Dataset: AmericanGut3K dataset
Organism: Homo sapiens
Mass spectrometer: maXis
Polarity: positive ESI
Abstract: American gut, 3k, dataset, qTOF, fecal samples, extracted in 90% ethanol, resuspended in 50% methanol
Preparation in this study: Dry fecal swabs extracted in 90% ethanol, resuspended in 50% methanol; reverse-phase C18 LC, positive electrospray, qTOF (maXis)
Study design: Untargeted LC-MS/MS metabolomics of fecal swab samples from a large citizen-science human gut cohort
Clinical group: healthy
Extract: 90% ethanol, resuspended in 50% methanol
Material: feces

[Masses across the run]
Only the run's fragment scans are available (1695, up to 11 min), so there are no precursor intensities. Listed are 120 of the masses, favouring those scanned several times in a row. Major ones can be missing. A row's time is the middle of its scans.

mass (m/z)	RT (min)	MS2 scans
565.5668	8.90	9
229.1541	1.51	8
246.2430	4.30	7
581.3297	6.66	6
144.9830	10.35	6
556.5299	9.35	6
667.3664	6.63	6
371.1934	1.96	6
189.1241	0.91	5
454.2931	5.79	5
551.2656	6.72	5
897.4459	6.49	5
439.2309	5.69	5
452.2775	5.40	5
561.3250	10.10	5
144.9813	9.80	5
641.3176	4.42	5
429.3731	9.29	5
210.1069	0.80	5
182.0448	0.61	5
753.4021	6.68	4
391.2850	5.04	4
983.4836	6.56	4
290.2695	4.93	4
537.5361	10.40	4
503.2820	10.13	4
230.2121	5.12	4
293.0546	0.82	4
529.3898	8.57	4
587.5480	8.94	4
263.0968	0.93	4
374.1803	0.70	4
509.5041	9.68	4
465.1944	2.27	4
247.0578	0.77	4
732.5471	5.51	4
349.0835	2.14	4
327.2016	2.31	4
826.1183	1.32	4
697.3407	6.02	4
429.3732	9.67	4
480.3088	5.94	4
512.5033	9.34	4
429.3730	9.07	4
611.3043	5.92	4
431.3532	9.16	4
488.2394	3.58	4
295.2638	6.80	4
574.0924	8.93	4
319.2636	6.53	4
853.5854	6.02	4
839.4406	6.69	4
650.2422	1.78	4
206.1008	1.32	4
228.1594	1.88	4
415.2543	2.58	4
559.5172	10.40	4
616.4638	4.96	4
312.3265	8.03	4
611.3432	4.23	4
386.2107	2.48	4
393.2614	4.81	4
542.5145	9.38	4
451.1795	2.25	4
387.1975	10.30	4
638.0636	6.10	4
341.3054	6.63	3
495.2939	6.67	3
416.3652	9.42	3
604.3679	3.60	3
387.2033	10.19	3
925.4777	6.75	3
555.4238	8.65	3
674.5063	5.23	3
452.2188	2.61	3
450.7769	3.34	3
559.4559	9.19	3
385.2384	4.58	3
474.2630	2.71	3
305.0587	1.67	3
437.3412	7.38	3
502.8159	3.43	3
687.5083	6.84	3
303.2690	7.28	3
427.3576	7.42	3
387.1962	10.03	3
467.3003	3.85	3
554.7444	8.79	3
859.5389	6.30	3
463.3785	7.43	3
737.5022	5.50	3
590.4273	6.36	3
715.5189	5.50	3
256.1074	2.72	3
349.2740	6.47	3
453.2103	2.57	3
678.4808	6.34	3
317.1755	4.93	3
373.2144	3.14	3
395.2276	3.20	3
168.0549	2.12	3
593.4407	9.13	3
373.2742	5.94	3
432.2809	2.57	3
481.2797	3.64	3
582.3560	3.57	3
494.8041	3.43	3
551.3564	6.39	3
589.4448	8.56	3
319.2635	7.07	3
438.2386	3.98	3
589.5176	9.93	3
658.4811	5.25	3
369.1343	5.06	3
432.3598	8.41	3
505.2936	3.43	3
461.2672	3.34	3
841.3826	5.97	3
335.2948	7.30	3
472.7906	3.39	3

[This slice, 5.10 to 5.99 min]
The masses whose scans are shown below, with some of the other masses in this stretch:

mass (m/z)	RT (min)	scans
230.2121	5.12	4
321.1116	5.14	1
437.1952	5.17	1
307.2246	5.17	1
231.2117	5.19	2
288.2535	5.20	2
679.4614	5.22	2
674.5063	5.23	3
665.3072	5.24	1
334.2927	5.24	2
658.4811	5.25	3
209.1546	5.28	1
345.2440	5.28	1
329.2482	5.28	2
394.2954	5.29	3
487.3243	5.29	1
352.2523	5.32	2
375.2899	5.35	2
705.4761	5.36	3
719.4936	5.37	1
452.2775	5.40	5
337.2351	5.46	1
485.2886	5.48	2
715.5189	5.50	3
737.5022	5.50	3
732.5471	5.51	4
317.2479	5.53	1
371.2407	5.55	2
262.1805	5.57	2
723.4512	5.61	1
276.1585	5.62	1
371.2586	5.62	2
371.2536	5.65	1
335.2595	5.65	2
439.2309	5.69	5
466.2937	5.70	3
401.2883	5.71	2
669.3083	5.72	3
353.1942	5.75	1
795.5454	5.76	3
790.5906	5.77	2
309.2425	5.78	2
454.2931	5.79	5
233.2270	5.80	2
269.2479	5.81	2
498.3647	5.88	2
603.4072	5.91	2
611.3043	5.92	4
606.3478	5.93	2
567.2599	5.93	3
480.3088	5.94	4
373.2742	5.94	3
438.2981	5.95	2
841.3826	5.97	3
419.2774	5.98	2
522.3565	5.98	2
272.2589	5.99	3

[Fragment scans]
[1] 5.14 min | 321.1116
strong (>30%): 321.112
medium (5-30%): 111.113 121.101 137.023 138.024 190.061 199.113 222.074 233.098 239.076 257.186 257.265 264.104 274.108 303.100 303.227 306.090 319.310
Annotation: Likely formula C20H16O4 ([M+H]+, ion C20H17O4+).

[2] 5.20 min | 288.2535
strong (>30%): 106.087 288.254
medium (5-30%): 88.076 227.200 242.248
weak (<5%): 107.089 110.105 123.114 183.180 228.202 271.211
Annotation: [M+H]+ of C16H33NO3: Lauryl diethanolamide, CCCCCCCCCCCC(=O)N(CCO)CCO, or an isomer much like it. Estimated probability 0.96. Likely class: Fatty Acyls.
Candidates for C16H33NO3 [M+H]+, with the chance of each:
- Lauryl diethanolamide, CCCCCCCCCCCC(=O)N(CCO)CCO, p=15%
- other, p=85%
Peak formulas, by exact mass:
- 288.254 C16H34NO3+ precursor
- 242.248 C15H32NO+ (CH2O2 lost)
- 227.200 C14H27O2+ (C2H7NO lost)
- 106.087 C4H12NO2+
- 88.076 C4H10NO+

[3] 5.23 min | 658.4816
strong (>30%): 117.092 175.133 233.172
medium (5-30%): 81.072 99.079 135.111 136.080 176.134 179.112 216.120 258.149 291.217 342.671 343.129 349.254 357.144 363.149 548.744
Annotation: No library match. Formula: undetermined.

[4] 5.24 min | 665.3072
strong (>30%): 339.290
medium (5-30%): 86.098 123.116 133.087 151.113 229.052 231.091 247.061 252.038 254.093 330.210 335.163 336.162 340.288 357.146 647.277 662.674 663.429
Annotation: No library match. Formula: undetermined. Fragments with one fitting formula: 123.116 C9H15+.

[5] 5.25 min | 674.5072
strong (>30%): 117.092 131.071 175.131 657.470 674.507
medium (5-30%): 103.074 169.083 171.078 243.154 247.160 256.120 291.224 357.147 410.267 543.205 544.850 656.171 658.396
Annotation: Composition C33H72NO12+; not identified further. This scan alone may not settle the call.

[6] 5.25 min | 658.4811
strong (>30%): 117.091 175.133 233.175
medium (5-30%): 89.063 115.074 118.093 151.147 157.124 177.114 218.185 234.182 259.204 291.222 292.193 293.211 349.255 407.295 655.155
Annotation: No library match. Formula: undetermined.

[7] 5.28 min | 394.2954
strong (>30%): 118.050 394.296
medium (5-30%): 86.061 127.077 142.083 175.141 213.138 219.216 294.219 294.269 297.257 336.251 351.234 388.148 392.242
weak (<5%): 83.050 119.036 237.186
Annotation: Ion formula probably C23H40NO4+.

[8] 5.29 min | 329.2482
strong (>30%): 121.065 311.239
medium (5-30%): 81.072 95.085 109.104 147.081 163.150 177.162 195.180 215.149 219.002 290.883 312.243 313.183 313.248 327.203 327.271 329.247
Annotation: Likely formula C22H32O2 ([M+H]+, ion C22H33O2+). Estimated probability 0.74.
Candidates for C22H32O2 [M+H]+, with the chance of each:
- CC(CO)C1CCC2C3CCC4=CC(=O)C=CC4(C)C3CCC12C, p=14%
- COCC1C(C)CC2C3CCC4=CC(=O)C=CC4(C)C3CCC12C, p=8%
- CCC1(C)CC(O)C2(C)CCC3c4ccc(OC)cc4CCC3C12, p=7%
- other, p=71%
Peak formulas, by exact mass:
- 329.247 C22H33O2+ precursor
- 121.065 C8H9O+
- 95.085 C7H11+

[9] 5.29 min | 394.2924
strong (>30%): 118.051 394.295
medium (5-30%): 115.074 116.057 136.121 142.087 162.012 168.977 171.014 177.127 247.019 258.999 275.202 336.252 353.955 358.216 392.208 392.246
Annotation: Ion formula probably C23H40NO4+. This scan alone may not settle the call.

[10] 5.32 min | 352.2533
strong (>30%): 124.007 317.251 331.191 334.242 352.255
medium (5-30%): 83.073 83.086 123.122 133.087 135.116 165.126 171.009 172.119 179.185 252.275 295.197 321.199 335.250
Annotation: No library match. Formula: undetermined. Losses from the precursor: H2O to 334.242. Fragments with one fitting formula: 135.116 C10H15+, 83.086 C6H11+.

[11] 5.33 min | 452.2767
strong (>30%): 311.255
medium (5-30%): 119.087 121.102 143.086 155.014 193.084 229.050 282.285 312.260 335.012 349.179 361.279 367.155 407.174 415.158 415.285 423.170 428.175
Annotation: Lipid: LPE 16:1 (C21H42NO7P, [M+H]+).
Peak formulas, by exact mass:
- 349.179 C16H30O6P+
- 121.102 C9H13+

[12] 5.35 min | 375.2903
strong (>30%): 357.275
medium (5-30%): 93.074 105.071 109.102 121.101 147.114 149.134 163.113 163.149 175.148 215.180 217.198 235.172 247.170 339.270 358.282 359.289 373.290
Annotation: Composition C24H39O3+; not identified further. This scan alone may not settle the call.

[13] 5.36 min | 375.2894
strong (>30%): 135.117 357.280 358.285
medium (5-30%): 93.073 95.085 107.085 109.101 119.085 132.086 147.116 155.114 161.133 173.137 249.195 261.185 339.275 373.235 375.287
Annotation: Composition C24H39O3+; not identified further. Estimated probability 1.00.
Peak formulas, by exact mass:
- 375.287 C24H39O3+ precursor
- 357.280 C24H37O2+ (H2O lost)
- 261.185 C17H25O2+
- 161.133 C12H17+
- 147.116 C11H15+
- 135.117 C10H15+
- 119.085 C9H11+
- 109.101 C8H13+
- 107.085 C8H11+
- 95.085 C7H11+

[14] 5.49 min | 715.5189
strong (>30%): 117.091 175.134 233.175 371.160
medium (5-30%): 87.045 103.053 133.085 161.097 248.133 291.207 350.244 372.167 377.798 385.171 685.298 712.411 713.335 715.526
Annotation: Composition C36H75O13+; not identified further. This scan alone may not settle the call.

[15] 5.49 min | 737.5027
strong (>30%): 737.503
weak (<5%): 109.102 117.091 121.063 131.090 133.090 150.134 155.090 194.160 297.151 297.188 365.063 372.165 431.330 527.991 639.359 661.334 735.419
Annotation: Composition C36H74NaO13+; not identified further. Another ion of the same compound would help confirm this.

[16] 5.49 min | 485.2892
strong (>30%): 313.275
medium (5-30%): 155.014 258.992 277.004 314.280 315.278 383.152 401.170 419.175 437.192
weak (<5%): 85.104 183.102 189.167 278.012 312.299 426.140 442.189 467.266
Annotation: Probably LPG 16:0, C22H45O9P, as [M+H]+. Estimated probability 0.75.
Peak formulas, by exact mass:
- 313.275 C19H37O3+

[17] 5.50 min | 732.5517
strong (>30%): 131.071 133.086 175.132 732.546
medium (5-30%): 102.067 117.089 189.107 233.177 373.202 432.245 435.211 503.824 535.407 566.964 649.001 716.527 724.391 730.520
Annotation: Ion formula probably C36H78NO13+. This scan alone may not settle the call.

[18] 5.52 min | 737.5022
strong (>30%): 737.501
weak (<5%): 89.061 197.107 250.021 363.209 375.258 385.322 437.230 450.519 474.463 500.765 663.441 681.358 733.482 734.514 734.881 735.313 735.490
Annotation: Composition C36H74NaO13+; not identified further. Another ion of the same compound would help confirm this.

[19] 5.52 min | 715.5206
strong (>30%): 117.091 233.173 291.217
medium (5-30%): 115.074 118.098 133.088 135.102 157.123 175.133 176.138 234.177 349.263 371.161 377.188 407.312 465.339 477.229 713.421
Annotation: Tentatively PPG (12), CC(O)COC(C)COC(C)COC(C)COC(C)COC(C)COC(C)COC(C)COC(C)COC(C)COC(C)COC(C)CO (C36H74O13, [M+H]+). Estimated probability 0.60.
Candidates for C36H74O13 [M+H]+, with the chance of each:
- PPG (12), CC(O)COC(C)COC(C)COC(C)COC(C)COC(C)COC(C)COC(C)COC(C)COC(C)COC(C)COC(C)CO, p=60%
- other, p=40%
Peak formulas, by exact mass:
- 465.339 C24H49O8+
- 291.217 C15H31O5+
- 233.173 C12H25O4+
- 175.133 C9H19O3+
- 157.123 C9H17O2+
- 117.091 C6H13O2+
- 115.074 C6H11O2+

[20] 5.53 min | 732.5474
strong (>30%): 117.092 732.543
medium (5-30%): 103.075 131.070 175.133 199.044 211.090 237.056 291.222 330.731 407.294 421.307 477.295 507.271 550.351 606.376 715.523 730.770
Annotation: Comes out with scan 19, and together they fit one molecule, C36H74O13, as [M+H]+ there and [M+NH4]+ here. So this ion is probably C36H78NO13+.

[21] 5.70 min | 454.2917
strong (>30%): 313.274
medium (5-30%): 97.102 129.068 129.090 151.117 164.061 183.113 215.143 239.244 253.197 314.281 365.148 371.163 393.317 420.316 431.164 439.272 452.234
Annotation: [M+H]+ of LPE 16:0, C21H44NO7P (rule-based lipid annotation).
Peak formulas, by exact mass:
- 313.274 C19H37O3+
- 215.143 C15H19O+
- 129.090 C7H13O2+

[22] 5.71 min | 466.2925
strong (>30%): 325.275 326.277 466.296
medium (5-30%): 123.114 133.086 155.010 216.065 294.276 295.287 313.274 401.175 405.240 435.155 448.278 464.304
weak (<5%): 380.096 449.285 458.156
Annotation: Lipid: LPE 17:1 (C22H44NO7P, [M+H]+).
Peak formulas, by exact mass:
- 466.296 C22H45NO7P+ precursor
- 448.278 C22H43NO6P+ (H2O lost)
- 405.240 C20H38O6P+ (C2H7NO lost)
- 313.274 C19H37O3+
- 155.010 C3H8O5P+
- 133.086 C6H13O3+

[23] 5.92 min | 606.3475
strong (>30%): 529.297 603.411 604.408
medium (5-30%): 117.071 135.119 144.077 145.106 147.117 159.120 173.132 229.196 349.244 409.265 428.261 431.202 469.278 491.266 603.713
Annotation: Ion formula probably C29H52NO12+. This scan alone may not settle the call.

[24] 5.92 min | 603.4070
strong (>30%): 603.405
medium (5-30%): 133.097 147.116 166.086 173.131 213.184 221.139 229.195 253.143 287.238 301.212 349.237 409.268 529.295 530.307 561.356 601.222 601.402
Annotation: Composition C30H60NaO10+; not identified further. Another ion of the same compound would help confirm this.

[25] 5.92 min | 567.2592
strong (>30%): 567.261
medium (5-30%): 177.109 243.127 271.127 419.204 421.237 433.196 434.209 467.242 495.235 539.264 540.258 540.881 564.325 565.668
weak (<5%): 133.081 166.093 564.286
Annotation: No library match. Formula: undetermined. Losses from the precursor: CO to 539.264.

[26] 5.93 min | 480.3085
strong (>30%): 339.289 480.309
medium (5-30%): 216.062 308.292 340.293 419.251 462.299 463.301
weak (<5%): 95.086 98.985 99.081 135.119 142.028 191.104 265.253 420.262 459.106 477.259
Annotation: LPE 18:1, C23H46NO7P, [M+H]+; lysophosphatidylethanolamine by its class-specific fragments.
Peak formulas, by exact mass:
- 480.309 C23H47NO7P+ precursor
- 462.299 C23H45NO6P+ (H2O lost)
- 339.289 C21H39O3+
- 216.062 C5H15NO6P+

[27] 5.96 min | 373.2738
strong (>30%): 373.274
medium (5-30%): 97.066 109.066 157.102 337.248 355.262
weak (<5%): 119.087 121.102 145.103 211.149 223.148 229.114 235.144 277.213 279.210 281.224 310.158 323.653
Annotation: Ion formula probably C24H37O3+. This scan alone may not settle the call.

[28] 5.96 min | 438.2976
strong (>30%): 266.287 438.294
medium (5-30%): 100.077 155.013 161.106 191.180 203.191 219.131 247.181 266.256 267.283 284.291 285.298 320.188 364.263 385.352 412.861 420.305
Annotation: Ion formula probably C21H45NO6P+.

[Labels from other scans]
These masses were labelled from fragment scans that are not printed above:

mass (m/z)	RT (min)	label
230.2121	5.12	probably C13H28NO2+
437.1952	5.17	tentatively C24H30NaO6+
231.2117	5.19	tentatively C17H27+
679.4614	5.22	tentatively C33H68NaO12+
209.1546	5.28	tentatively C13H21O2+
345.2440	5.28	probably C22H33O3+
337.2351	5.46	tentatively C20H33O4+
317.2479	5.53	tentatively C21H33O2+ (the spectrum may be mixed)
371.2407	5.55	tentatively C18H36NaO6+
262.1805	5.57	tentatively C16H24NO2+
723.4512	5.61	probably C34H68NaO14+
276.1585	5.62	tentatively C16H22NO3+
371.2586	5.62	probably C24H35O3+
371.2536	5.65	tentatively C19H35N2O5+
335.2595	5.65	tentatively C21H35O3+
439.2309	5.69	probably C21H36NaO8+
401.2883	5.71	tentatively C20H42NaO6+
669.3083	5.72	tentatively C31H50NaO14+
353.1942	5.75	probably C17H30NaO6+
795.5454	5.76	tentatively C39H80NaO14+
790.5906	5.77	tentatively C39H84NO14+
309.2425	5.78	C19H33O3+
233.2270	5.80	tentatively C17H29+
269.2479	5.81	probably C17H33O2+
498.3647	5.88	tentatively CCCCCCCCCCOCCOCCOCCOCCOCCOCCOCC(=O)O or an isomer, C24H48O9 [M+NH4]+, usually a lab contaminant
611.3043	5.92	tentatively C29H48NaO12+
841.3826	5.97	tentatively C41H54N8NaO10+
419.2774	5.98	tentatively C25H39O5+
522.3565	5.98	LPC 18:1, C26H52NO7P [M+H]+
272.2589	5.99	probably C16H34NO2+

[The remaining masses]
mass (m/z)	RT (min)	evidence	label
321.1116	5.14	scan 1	probably C20H16O4 [M+H]+
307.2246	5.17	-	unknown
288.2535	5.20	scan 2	Lauryl diethanolamide or an isomer, C16H33NO3 [M+H]+, usually a lab contaminant
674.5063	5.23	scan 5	probably C33H72NO12+
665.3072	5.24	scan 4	unknown
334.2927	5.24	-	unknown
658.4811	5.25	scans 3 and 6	unknown
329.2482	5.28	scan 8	probably C22H32O2 [M+H]+
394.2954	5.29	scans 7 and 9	tentatively C23H40NO4+
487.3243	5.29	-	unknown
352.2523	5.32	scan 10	unknown
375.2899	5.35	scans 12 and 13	probably C24H39O3+
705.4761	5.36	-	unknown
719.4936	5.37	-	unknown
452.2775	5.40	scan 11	LPE 16:1, C21H42NO7P [M+H]+
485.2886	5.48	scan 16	likely LPG 16:0, C22H45O9P [M+H]+
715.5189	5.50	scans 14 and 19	tentatively PPG (12), C36H74O13 [M+H]+, usually a lab contaminant
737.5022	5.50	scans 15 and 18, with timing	probably [M+Na]+ of the molecule that gives 715.5189 (tentatively PPG (12)), usually a lab contaminant
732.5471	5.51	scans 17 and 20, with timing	probably [M+NH4]+ of the molecule that gives 715.5189 (tentatively PPG (12)), usually a lab contaminant
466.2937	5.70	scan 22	LPE 17:1, C22H44NO7P [M+H]+
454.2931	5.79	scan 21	LPE 16:0, C21H44NO7P [M+H]+
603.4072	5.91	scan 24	probably C30H60NaO10+
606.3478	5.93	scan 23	tentatively C29H52NO12+
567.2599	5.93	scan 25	unknown
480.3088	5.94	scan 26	LPE 18:1, C23H46NO7P [M+H]+
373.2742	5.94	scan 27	tentatively C24H37O3+
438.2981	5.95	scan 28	tentatively C21H45NO6P+

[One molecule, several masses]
- At 5.50 min, 3 masses probably come from one molecule, tentatively PPG (12) (C36H74O13), usually a lab contaminant: 715.5189 [M+H]+, 737.5022 [M+Na]+ and 732.5471 [M+NH4]+.